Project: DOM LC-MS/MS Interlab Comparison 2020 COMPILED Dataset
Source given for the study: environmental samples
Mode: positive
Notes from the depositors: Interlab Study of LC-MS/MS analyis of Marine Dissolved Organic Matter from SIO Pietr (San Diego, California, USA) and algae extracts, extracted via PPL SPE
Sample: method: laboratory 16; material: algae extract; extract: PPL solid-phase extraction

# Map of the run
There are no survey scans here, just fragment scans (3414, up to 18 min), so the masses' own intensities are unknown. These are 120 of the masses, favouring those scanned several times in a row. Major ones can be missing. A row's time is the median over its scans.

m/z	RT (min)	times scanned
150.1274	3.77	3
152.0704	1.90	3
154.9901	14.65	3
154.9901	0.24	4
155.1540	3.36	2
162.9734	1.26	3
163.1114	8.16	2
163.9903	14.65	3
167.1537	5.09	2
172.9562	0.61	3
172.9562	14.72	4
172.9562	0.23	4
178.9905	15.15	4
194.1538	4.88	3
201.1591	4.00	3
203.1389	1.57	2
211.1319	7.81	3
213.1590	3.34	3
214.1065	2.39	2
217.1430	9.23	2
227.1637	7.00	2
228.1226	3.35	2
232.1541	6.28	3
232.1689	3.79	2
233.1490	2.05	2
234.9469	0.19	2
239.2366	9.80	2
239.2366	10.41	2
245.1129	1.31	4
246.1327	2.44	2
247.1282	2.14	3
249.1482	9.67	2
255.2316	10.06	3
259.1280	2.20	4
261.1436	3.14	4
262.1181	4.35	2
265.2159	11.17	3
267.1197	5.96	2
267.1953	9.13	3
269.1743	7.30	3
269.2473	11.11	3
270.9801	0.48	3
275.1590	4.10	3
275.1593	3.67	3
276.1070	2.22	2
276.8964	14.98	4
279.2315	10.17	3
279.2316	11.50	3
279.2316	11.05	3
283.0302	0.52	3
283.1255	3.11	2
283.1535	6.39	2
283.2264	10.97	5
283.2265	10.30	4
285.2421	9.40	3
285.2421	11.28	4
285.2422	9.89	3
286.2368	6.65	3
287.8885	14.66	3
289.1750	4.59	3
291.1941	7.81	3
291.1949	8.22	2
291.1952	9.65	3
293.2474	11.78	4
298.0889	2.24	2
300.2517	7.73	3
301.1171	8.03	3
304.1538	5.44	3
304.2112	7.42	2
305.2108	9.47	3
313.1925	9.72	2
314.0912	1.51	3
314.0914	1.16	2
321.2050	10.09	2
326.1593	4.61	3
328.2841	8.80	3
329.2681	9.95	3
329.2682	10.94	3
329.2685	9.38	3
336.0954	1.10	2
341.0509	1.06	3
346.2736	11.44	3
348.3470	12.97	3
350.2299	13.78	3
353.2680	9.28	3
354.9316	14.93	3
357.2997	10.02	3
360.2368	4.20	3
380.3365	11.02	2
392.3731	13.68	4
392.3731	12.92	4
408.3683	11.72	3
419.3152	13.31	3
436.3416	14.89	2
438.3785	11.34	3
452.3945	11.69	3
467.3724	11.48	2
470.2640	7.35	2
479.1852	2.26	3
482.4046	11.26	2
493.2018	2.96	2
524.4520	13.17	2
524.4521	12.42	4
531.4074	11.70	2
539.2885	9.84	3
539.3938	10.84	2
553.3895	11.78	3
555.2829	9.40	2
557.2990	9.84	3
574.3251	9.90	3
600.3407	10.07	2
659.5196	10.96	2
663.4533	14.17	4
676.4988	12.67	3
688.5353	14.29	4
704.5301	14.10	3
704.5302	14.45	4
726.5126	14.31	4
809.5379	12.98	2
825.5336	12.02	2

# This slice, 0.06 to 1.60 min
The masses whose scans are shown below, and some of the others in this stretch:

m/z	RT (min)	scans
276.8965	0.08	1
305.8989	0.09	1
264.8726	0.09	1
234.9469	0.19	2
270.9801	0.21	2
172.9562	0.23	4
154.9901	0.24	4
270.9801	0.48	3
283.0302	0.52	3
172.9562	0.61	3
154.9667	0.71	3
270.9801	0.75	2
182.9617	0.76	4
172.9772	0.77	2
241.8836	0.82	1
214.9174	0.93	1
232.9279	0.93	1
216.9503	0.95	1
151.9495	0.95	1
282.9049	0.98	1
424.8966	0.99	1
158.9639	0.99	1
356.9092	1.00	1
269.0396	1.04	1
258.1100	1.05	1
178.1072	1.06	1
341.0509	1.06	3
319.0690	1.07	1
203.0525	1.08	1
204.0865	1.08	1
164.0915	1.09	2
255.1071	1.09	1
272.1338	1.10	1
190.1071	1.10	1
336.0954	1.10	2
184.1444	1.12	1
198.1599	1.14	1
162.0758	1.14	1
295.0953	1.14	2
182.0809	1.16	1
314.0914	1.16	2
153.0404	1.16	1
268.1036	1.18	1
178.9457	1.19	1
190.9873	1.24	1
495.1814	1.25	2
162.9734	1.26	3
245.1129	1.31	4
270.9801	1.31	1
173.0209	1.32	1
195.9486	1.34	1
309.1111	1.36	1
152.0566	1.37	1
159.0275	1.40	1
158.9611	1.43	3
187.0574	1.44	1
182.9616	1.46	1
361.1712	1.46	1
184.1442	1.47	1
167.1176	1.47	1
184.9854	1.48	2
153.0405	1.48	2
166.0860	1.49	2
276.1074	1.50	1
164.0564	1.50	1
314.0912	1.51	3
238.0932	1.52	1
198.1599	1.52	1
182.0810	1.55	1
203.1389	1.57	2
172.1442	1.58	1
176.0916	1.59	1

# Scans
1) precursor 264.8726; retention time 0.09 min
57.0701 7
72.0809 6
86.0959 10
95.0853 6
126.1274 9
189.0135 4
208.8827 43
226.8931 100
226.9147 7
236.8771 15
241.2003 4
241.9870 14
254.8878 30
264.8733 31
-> Reads as inorganic or metal-containing ion. Estimated probability 0.80.

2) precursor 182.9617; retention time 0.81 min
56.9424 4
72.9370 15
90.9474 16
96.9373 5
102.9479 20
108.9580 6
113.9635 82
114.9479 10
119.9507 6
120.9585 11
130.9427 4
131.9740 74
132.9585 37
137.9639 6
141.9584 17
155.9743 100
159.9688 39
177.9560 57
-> Reads as inorganic or metal-containing ion. Estimated probability 0.80.

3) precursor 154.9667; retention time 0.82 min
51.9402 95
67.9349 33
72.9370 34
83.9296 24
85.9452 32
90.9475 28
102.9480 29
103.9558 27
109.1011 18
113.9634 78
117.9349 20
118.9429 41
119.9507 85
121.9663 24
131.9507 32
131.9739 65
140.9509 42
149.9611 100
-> Reads as inorganic or metal-containing ion. Estimated probability 0.80.

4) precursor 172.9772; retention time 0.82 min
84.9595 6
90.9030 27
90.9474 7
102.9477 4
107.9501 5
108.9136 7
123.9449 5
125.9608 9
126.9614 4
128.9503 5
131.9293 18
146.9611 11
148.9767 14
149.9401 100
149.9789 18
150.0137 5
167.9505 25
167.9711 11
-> Reads as inorganic or metal-containing ion. Estimated probability 0.80.

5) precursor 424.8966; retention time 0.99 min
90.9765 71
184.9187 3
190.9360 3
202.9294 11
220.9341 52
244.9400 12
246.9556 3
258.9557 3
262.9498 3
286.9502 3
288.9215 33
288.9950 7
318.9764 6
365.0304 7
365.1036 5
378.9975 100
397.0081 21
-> Reads as inorganic or metal-containing ion. Estimated probability 0.65.

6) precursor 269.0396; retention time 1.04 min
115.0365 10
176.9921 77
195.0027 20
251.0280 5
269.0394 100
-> [M+Na]+ of C6H15O8P; best candidate, uncertain: glycero-3-phospho-(1'-glycerol), O=P(O)(OCC(O)CO)OCC(O)CO. Estimated probability 0.51.
Chance of each structure for C6H15O8P [M+Na]+: 0.51 glycero-3-phospho-(1'-glycerol), O=P(O)(OCC(O)CO)OCC(O)CO; 0.07 bis(1,3-dihydroxypropan-2-yl) hydrogen phosphate, O=P(O)(OC(CO)CO)OC(CO)CO; 0.04 O=P(O)(OCC(O)CO)OC(CO)CO; 0.38 not listed
Fragment ions: 269.0394 C6H15NaO8P+ (precursor); 251.0280 C6H13NaO7P+ (H2O lost); 195.0027 C3H9NaO6P+ (C3H6O2 lost); 176.9921 C3H7NaO5P+ (C3H8O3 lost); 115.0365 C3H8NaO3+ (C3H7O5P lost)

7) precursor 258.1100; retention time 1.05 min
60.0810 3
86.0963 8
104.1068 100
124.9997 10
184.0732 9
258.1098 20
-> [M+H]+ of Glycero-3-phosphocholine (C8H20NO6P); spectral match. C[N+](C)(C)CCOP(=O)([O-])OCC(O)CO. Belongs to Glycerophospholipids.
Fragment ions: 258.1098 C8H21NO6P+ (precursor); 184.0732 C5H15NO4P+ (C3H6O2 lost); 124.9997 C2H6O4P+ (C6H15NO2 lost); 104.1068 C5H14NO+ (C3H7O5P lost); 86.0963 C5H12N+ (C3H9O6P lost); 60.0810 C3H10N+ (C5H11O6P lost)

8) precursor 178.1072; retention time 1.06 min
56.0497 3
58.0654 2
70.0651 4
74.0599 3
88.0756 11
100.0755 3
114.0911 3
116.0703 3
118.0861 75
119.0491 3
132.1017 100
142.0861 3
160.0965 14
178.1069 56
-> Ion C7H16NO4+, likely [M+H]+ of C7H15NO4; structure open. Estimated probability 0.97. Class: Carboxylic acids and derivatives.
Chance of each structure for C7H15NO4 [M+H]+: 0.08 CC(NC(C)(C)C(=O)O)C(O)O; 0.03 2-[bis(2-hydroxyethyl)amino]propanoic acid, CC(C(=O)O)N(CCO)CCO (in silico); 0.89 not listed
Fragment ions: 178.1069 C7H16NO4+ (precursor); 160.0965 C7H14NO3+ (H2O lost); 132.1017 C6H14NO2+ (CH2O2 lost); 118.0861 C5H12NO2+ (C2H4O2 lost); 88.0756 C4H10NO+ (C3H6O3 lost)

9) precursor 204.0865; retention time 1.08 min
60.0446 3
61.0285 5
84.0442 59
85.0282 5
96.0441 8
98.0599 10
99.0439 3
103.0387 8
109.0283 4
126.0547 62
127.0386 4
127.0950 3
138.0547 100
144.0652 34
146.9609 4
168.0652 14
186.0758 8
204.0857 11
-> Composition C8H14NO5+; not identified further. Estimated probability 1.00. Class: Organooxygen compounds.
Fragment ions: 204.0857 C8H14NO5+ (precursor); 186.0758 C8H12NO4+ (H2O lost); 168.0652 C8H10NO3+ (2 H2O lost); 144.0652 C6H10NO3+ (C2H4O2 lost); 138.0547 C7H8NO2+; 127.0386 C6H7O3+ (C2H7NO2 lost); 126.0547 C6H8NO2+ (C2H6O3 lost); 103.0387 C4H7O3+ (C4H7NO2 lost); 98.0599 C5H8NO+ (C3H6O4 lost); 96.0441 C5H6NO+ (C3H8O4 lost); 85.0282 C4H5O2+ (C4H9NO3 lost); 84.0442 C4H6NO+ (C4H8O4 lost); 61.0285 C2H5O2+ (C6H9NO3 lost)

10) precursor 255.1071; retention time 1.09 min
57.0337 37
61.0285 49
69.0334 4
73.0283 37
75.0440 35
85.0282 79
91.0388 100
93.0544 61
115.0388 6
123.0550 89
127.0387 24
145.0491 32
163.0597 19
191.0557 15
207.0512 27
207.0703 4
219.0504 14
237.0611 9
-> Ion C9H19O8+, likely [M+H]+ of C9H18O8; structure open. Estimated probability 0.97. Class: Glycerolipids.
Chance of each structure for C9H18O8 [M+H]+: 0.45 OCC(O)COC1OC(CO)C(O)C(O)C1O; 0.22 2-(alpha-galactosyl)glycerol, OCC(CO)OC1OC(CO)C(O)C(O)C1O; 0.05 OCC(CO)OC1(O)COC(CO)C(O)C1O; 0.28 not listed
Fragment ions: 163.0597 C6H11O5+ (C3H8O3 lost); 145.0491 C6H9O4+; 127.0387 C6H7O3+; 115.0388 C5H7O3+; 93.0544 C3H9O3+ (C6H10O5 lost); 91.0388 C3H7O3+ (C6H12O5 lost); 85.0282 C4H5O2+; 75.0440 C3H7O2+ (C6H12O6 lost); 73.0283 C3H5O2+ (C6H14O6 lost); 69.0334 C4H5O+; 61.0285 C2H5O2+ (C7H14O6 lost); 57.0337 C3H5O+ (C6H14O7 lost)

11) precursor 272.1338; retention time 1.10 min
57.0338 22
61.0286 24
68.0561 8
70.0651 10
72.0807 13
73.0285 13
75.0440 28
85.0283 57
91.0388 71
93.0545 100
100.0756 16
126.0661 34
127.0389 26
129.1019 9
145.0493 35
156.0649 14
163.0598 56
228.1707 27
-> Appears at about the same time as scan 10, and together they fit one molecule, C9H18O8, as [M+H]+ there and [M+NH4]+ here. Tentatively 2-(alpha-galactosyl)glycerol, OCC(CO)OC1OC(CO)C(O)C(O)C1O or a related isomer (C9H18O8, [M+NH4]+). Estimated probability 0.58. Class: Glycerolipids.
Fragment ions: 163.0598 C6H11O5+; 156.0649 C7H10NO3+; 145.0493 C6H9O4+; 127.0389 C6H7O3+; 93.0545 C3H9O3+ (C6H13NO5 lost); 91.0388 C3H7O3+ (C6H15NO5 lost); 85.0283 C4H5O2+; 75.0440 C3H7O2+ (C6H15NO6 lost); 73.0285 C3H5O2+; 61.0286 C2H5O2+; 57.0338 C3H5O+

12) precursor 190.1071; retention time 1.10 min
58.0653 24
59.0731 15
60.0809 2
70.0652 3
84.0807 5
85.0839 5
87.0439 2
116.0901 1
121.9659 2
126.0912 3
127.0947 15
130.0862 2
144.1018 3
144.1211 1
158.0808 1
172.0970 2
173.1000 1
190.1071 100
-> Composition C8H16NO4+; not identified further. Estimated probability 0.99.
Fragment ions: 190.1071 C8H16NO4+ (precursor); 172.0970 C8H14NO3+ (H2O lost); 158.0808 C7H12NO3+ (CH4O lost); 144.1018 C7H14NO2+ (CH2O2 lost); 130.0862 C6H12NO2+ (C2H4O2 lost); 126.0912 C7H12NO+ (CH2O2 + H2O lost); 87.0439 C4H7O2+ (C4H9NO2 lost); 84.0807 C5H10N+ (C3H6O4 lost); 70.0652 C4H8N+ (C4H8O4 lost); 60.0809 C3H10N+ (C5H6O4 lost); 58.0653 C3H8N+ (C5H8O4 lost)

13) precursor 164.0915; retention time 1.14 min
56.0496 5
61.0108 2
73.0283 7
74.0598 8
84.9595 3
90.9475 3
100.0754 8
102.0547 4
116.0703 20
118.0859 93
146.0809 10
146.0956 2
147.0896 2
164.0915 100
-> [M+H]+ of C6H13NO4. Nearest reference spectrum Bicine, O=C(O)CN(CCO)CCO; the fit is partial, so an isomer is as likely. Could also be CC(NCC(O)CO)C(=O)O. Belongs to Organic acids and derivatives > Carboxylic acids and derivatives.
Fragment ions: 164.0915 C6H14NO4+ (precursor); 146.0809 C6H12NO3+ (H2O lost); 118.0859 C5H12NO2+ (CH2O2 lost); 102.0547 C4H8NO2+ (C2H6O2 lost); 100.0754 C5H10NO+ (CH2O2 + H2O lost); 74.0598 C3H8NO+ (C3H6O3 lost); 56.0496 C3H6N+ (C3H8O4 lost)

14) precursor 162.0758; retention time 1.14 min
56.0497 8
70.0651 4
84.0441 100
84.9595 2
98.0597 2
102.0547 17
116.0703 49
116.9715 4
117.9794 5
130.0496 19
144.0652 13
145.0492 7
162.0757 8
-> Putatively Glutamic acid gamma methyl ester (C6H11NO4, [M+H]+): COC(=O)CCC(N)C(=O)O.
Fragment ions: 162.0757 C6H12NO4+ (precursor); 145.0492 C6H9O4+ (NH3 lost); 144.0652 C6H10NO3+ (H2O lost); 130.0496 C5H8NO3+ (CH4O lost); 116.0703 C5H10NO2+ (CH2O2 lost); 102.0547 C4H8NO2+ (*CCC(N)C(=O)O); 98.0597 C5H8NO+ (CH2O2 + H2O lost); 84.0441 C4H6NO+ (C2H6O3 lost); 56.0497 C3H6N+ (C3H6O4 lost)

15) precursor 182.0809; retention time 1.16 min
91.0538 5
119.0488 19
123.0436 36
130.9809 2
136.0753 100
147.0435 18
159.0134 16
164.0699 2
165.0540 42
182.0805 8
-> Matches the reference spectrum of Tyrosine. Formula C9H11NO3, ion [M+H]+, structure NC(Cc1ccc(O)cc1)C(=O)O. Belongs to Carboxylic acids and derivatives.
Fragment ions: 182.0805 C9H12NO3+ (precursor); 165.0540 C9H9O3+ (NH3 lost); 147.0435 C9H7O2+ (H2O + NH3 lost); 136.0753 C8H10NO+ (CH2O2 lost); 123.0436 C7H7O2+ (C2H5NO lost); 119.0488 C8H7O+ (CH5NO2 lost); 91.0538 C7H7+ (C2H5NO3 lost)

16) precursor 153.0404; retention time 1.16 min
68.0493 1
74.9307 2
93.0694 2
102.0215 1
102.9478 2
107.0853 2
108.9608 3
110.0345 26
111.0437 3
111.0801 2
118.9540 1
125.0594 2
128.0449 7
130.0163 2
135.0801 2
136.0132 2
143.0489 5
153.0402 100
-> Ion C5H5N4O2+, likely [M+H]+ of C5H4N4O2; structure open. Estimated probability 0.94.
Chance of each structure for C5H4N4O2 [M+H]+: 0.35 Oxypurinol, O=c1nc2[nH][nH]cc-2c(=O)[nH]1; 0.04 7,7a-dihydropyrazolo[3,4-d]pyrimidine-4,6-dione, O=C1NC(=O)C2=CN=NC2N1; 0.61 not listed
Fragment ions: 153.0402 C5H5N4O2+ (precursor); 110.0345 C4H4N3O+ (HNCO lost)

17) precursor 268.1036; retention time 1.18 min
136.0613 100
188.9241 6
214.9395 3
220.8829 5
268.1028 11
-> Ion C10H14N5O4+, likely [M+H]+ of C10H13N5O4; structure open. Estimated probability 0.96. Class: Purine nucleosides.
Chance of each structure for C10H13N5O4 [M+H]+: 0.38 Adenosine, Nc1ncnc2c1ncn2C1OC(CO)C(O)C1O; 0.04 2-(hydroxymethyl)-5-(2-imino-1H-purin-9-yl)oxolane-3,4-diol, N=c1nc2c(c[nH]1)ncn2C1OC(CO)C(O)C1O; 0.58 not listed
Fragment ions: 268.1028 C10H14N5O4+ (precursor); 136.0613 C5H6N5+ (C5H8O4 lost)

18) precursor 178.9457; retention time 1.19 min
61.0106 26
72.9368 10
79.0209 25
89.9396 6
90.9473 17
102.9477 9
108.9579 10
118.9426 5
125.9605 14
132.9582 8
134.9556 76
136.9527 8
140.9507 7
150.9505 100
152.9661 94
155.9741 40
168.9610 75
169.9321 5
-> Reads as inorganic or metal-containing ion. Estimated probability 0.80.

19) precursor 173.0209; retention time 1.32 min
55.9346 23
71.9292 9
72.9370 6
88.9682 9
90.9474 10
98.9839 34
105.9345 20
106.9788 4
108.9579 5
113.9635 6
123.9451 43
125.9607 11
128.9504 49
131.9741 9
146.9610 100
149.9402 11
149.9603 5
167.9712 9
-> Ion C3H10O6P+, likely [M+H]+ of C3H9O6P; structure open. Some main peaks are unassigned, so the spectrum may be mixed.

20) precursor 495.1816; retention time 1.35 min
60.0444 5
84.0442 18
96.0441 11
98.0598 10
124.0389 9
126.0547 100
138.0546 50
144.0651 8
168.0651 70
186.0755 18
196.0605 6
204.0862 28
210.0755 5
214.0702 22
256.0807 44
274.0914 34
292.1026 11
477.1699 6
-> Composition C19H31N2O13+; not identified further. Estimated probability 0.99. Class: Organooxygen compounds.
Fragment ions: 477.1699 C19H29N2O12+ (H2O lost); 292.1026 C11H18NO8+; 274.0914 C11H16NO7+; 256.0807 C11H14NO6+; 214.0702 C9H12NO5+; 210.0755 C10H12NO4+; 204.0862 C8H14NO5+; 196.0605 C9H10NO4+; 186.0755 C8H12NO4+; 168.0651 C8H10NO3+; 144.0651 C6H10NO3+; 138.0546 C7H8NO2+; 126.0547 C6H8NO2+; 124.0389 C6H6NO2+; 98.0598 C5H8NO+; 96.0441 C5H6NO+; 84.0442 C4H6NO+; 60.0444 C2H6NO+

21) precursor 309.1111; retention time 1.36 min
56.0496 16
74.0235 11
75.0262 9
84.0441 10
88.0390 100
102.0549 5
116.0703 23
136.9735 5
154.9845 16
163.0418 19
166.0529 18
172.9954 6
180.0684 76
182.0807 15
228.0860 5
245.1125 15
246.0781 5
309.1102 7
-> Ion C11H21N2O6S+, likely [M+H]+ of C11H20N2O6S; structure open. Estimated probability 0.96. Class: Carboxylic acids and derivatives.
Fragment ions: 309.1102 C11H21N2O6S+ (precursor); 246.0781 C10H16NO4S+ (CH5NO2 lost); 245.1125 C10H17N2O5+ (CH4OS lost); 228.0860 C10H14NO5+; 182.0807 C9H12NO3+; 180.0684 C6H14NO3S+ (C5H7NO3 lost); 166.0529 C5H12NO3S+ (C6H9NO3 lost); 163.0418 C6H11O3S+ (C5H10N2O3 lost); 116.0703 C5H10NO2+ (C6H11NO4S lost); 102.0549 C4H8NO2+; 88.0390 C3H6NO2+; 84.0441 C4H6NO+; 75.0262 C3H7S+; 74.0235 C2H4NO2+; 56.0496 C3H6N+

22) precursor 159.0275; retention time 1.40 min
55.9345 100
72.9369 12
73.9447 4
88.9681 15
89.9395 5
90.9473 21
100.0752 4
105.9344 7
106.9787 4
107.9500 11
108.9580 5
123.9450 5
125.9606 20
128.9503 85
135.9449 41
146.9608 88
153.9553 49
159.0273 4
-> Reads as inorganic or metal-containing ion. Estimated probability 0.80.

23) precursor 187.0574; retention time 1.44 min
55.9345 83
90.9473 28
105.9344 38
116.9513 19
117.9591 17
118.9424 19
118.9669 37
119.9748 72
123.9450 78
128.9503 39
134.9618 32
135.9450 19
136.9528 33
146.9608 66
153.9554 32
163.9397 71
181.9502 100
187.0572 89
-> Reads as inorganic or metal-containing ion. Estimated probability 0.80.

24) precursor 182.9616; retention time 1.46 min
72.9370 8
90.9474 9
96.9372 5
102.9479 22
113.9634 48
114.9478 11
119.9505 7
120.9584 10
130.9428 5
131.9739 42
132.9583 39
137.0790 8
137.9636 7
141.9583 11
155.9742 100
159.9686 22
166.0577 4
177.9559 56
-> Reads as inorganic or metal-containing ion. Estimated probability 0.80.

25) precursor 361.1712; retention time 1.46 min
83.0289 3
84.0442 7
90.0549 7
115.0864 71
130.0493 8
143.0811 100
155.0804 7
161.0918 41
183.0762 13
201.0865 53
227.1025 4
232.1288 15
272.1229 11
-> Ion C14H25N4O7+, likely [M+H]+ of C14H24N4O7; structure open. Estimated probability 0.99. Class: Carboxylic acids and derivatives.
Chance of each structure for C14H24N4O7 [M+H]+: 0.15 CC(NC(=O)C(C)NC(=O)C(C)NC(=O)CCC(N)C(=O)O)C(=O)O (in silico); 0.85 not listed
Fragment ions: 272.1229 C11H18N3O5+ (C3H7NO2 lost); 232.1288 C9H18N3O4+ (C5H7NO3 lost); 227.1025 C10H15N2O4+ (C4H10N2O3 lost); 201.0865 C8H13N2O4+ (C6H12N2O3 lost); 183.0762 C8H11N2O3+ (C6H14N2O4 lost); 161.0918 C6H13N2O3+; 155.0804 C7H11N2O2+; 143.0811 C6H11N2O2+; 130.0493 C5H8NO3+; 115.0864 C5H11N2O+; 90.0549 C3H8NO2+; 84.0442 C4H6NO+

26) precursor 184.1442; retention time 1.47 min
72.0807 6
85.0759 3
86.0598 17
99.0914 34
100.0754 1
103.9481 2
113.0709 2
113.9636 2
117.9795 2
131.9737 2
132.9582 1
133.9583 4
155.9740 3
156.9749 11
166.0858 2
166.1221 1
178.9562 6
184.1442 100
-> Best ion formula, uncertain: C9H18N3O+. This spectrum alone may not be enough to confirm it. Estimated probability 0.83.
Fragment ions: 184.1442 C9H18N3O+ (precursor); 113.0709 C5H9N2O+ (C4H9N lost); 100.0754 C5H10NO+ (C4H8N2 lost); 99.0914 C5H11N2+ (C4H7NO lost); 86.0598 C4H8NO+ (C5H10N2 lost); 85.0759 C4H9N2+ (C5H9NO lost); 72.0807 C4H10N+ (C5H8N2O lost)

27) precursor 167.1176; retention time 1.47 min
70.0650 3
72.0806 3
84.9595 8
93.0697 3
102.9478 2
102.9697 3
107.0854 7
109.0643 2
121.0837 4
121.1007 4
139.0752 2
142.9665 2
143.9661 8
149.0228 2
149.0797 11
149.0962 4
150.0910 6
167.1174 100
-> Best ion formula, uncertain: C9H15N2O+.

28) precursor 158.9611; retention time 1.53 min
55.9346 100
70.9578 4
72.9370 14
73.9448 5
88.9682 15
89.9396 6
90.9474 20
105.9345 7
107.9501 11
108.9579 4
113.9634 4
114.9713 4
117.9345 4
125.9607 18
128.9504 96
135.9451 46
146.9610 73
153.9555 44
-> Reads as inorganic or metal-containing ion. Estimated probability 0.80.

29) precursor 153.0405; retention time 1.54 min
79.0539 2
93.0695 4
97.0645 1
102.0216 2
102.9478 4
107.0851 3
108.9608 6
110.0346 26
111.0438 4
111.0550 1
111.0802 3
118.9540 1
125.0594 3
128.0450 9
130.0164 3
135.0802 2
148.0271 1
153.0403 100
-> Ion C5H5N4O2+, likely [M+H]+ of C5H4N4O2; structure open.

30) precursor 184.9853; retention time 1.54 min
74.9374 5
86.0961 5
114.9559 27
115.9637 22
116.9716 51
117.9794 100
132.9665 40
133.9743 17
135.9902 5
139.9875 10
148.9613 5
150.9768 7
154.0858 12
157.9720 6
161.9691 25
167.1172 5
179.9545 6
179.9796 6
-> Reads as inorganic or metal-containing ion. Estimated probability 0.80.

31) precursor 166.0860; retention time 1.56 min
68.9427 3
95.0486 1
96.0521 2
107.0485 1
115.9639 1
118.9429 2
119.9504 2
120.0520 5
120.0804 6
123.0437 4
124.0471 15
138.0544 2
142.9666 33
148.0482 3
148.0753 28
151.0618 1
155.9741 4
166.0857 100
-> Ion C9H12NO2+, likely [M+H]+ of C9H11NO2; structure open.

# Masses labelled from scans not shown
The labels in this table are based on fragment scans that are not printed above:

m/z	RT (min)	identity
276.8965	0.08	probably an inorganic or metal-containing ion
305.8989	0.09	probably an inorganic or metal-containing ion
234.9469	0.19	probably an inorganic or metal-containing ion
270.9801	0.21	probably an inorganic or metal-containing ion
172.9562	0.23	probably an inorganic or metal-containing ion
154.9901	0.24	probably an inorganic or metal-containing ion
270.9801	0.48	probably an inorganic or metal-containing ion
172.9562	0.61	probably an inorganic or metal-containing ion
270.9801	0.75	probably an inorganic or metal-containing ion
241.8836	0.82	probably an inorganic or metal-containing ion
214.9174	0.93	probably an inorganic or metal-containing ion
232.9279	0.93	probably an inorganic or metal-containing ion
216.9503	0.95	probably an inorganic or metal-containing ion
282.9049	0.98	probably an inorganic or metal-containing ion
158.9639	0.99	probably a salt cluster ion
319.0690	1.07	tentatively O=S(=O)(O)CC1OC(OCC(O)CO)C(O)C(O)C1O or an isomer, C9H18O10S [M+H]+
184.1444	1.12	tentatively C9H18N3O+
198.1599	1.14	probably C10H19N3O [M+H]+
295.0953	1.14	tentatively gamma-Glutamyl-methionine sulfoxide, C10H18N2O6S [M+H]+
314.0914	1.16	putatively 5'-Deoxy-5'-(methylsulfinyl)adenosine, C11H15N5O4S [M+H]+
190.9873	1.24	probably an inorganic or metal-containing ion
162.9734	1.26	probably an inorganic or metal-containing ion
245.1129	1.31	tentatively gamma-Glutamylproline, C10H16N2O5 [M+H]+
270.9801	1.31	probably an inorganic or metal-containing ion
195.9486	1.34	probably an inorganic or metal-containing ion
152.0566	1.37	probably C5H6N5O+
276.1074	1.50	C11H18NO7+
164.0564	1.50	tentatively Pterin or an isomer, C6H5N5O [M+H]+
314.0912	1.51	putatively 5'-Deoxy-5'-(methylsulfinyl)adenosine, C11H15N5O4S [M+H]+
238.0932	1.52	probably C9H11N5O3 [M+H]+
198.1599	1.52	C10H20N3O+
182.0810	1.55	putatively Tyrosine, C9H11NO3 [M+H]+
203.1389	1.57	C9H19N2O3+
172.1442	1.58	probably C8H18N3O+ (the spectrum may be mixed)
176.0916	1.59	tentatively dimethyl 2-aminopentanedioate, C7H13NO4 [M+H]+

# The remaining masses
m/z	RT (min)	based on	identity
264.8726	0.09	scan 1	probably an inorganic or metal-containing ion
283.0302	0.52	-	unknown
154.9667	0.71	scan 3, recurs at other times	probably an inorganic or metal-containing ion (perhaps background, or a peak's tail)
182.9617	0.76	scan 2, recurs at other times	probably an inorganic or metal-containing ion (perhaps background, or a peak's tail)
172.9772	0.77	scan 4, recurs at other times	probably an inorganic or metal-containing ion (perhaps background, or a peak's tail)
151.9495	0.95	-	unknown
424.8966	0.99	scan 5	probably an inorganic or metal-containing ion
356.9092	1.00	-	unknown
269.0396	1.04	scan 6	tentatively glycero-3-phospho-(1'-glycerol), C6H15O8P [M+Na]+
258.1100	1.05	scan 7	putatively Glycero-3-phosphocholine, C8H20NO6P [M+H]+
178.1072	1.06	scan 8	probably C7H15NO4 [M+H]+
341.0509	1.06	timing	probably [M+Na]+ of the molecule that gives 319.0690 (tentatively O=S(=O)(O)CC1OC(OCC(O)CO)C(O)C(O)C1O or an isomer)
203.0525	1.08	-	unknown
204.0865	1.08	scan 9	C8H14NO5+
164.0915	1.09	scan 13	tentatively Bicine or an isomer, C6H13NO4 [M+H]+, usually a lab contaminant
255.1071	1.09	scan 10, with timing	probably [M+H]+ of the molecule that gives 272.1338 (tentatively 2-(alpha-galactosyl)glycerol or an isomer)
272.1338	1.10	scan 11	tentatively 2-(alpha-galactosyl)glycerol or an isomer, C9H18O8 [M+NH4]+
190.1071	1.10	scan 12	C8H16NO4+
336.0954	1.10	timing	probably [M+NH4]+ of the molecule that gives 319.0690 (tentatively O=S(=O)(O)CC1OC(OCC(O)CO)C(O)C(O)C1O or an isomer)
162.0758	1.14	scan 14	putatively Glutamic acid gamma methyl ester, C6H11NO4 [M+H]+
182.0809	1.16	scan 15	putatively Tyrosine, C9H11NO3 [M+H]+
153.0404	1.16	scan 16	probably C5H4N4O2 [M+H]+
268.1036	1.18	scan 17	probably C10H13N5O4 [M+H]+
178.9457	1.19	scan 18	probably an inorganic or metal-containing ion
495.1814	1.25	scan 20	C19H31N2O13+
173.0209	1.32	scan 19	probably C3H9O6P [M+H]+ (the spectrum may be mixed)
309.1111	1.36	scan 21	probably C11H20N2O6S [M+H]+
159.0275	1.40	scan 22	probably an inorganic or metal-containing ion
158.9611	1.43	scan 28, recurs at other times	probably an inorganic or metal-containing ion (perhaps background, or a peak's tail)
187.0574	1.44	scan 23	probably an inorganic or metal-containing ion
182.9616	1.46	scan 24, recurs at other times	probably an inorganic or metal-containing ion (perhaps background, or a peak's tail)
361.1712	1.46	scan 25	probably C14H24N4O7 [M+H]+
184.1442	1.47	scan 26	tentatively C9H18N3O+
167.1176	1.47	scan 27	tentatively C9H15N2O+
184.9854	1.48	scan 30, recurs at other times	probably an inorganic or metal-containing ion (perhaps background, or a peak's tail)
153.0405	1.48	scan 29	probably C5H4N4O2 [M+H]+
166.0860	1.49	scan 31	probably C9H11NO2 [M+H]+

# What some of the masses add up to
- At 1.07 min, 3 masses probably come from one molecule, tentatively O=S(=O)(O)CC1OC(OCC(O)CO)C(O)C(O)C1O or an isomer (C9H18O10S): 319.0690 [M+H]+, 341.0509 [M+Na]+ and 336.0954 [M+NH4]+.
- At 1.10 min, 2 masses probably come from one molecule, tentatively 2-(alpha-galactosyl)glycerol or an isomer (C9H18O8): 272.1338 [M+NH4]+ and 255.1071 [M+H]+.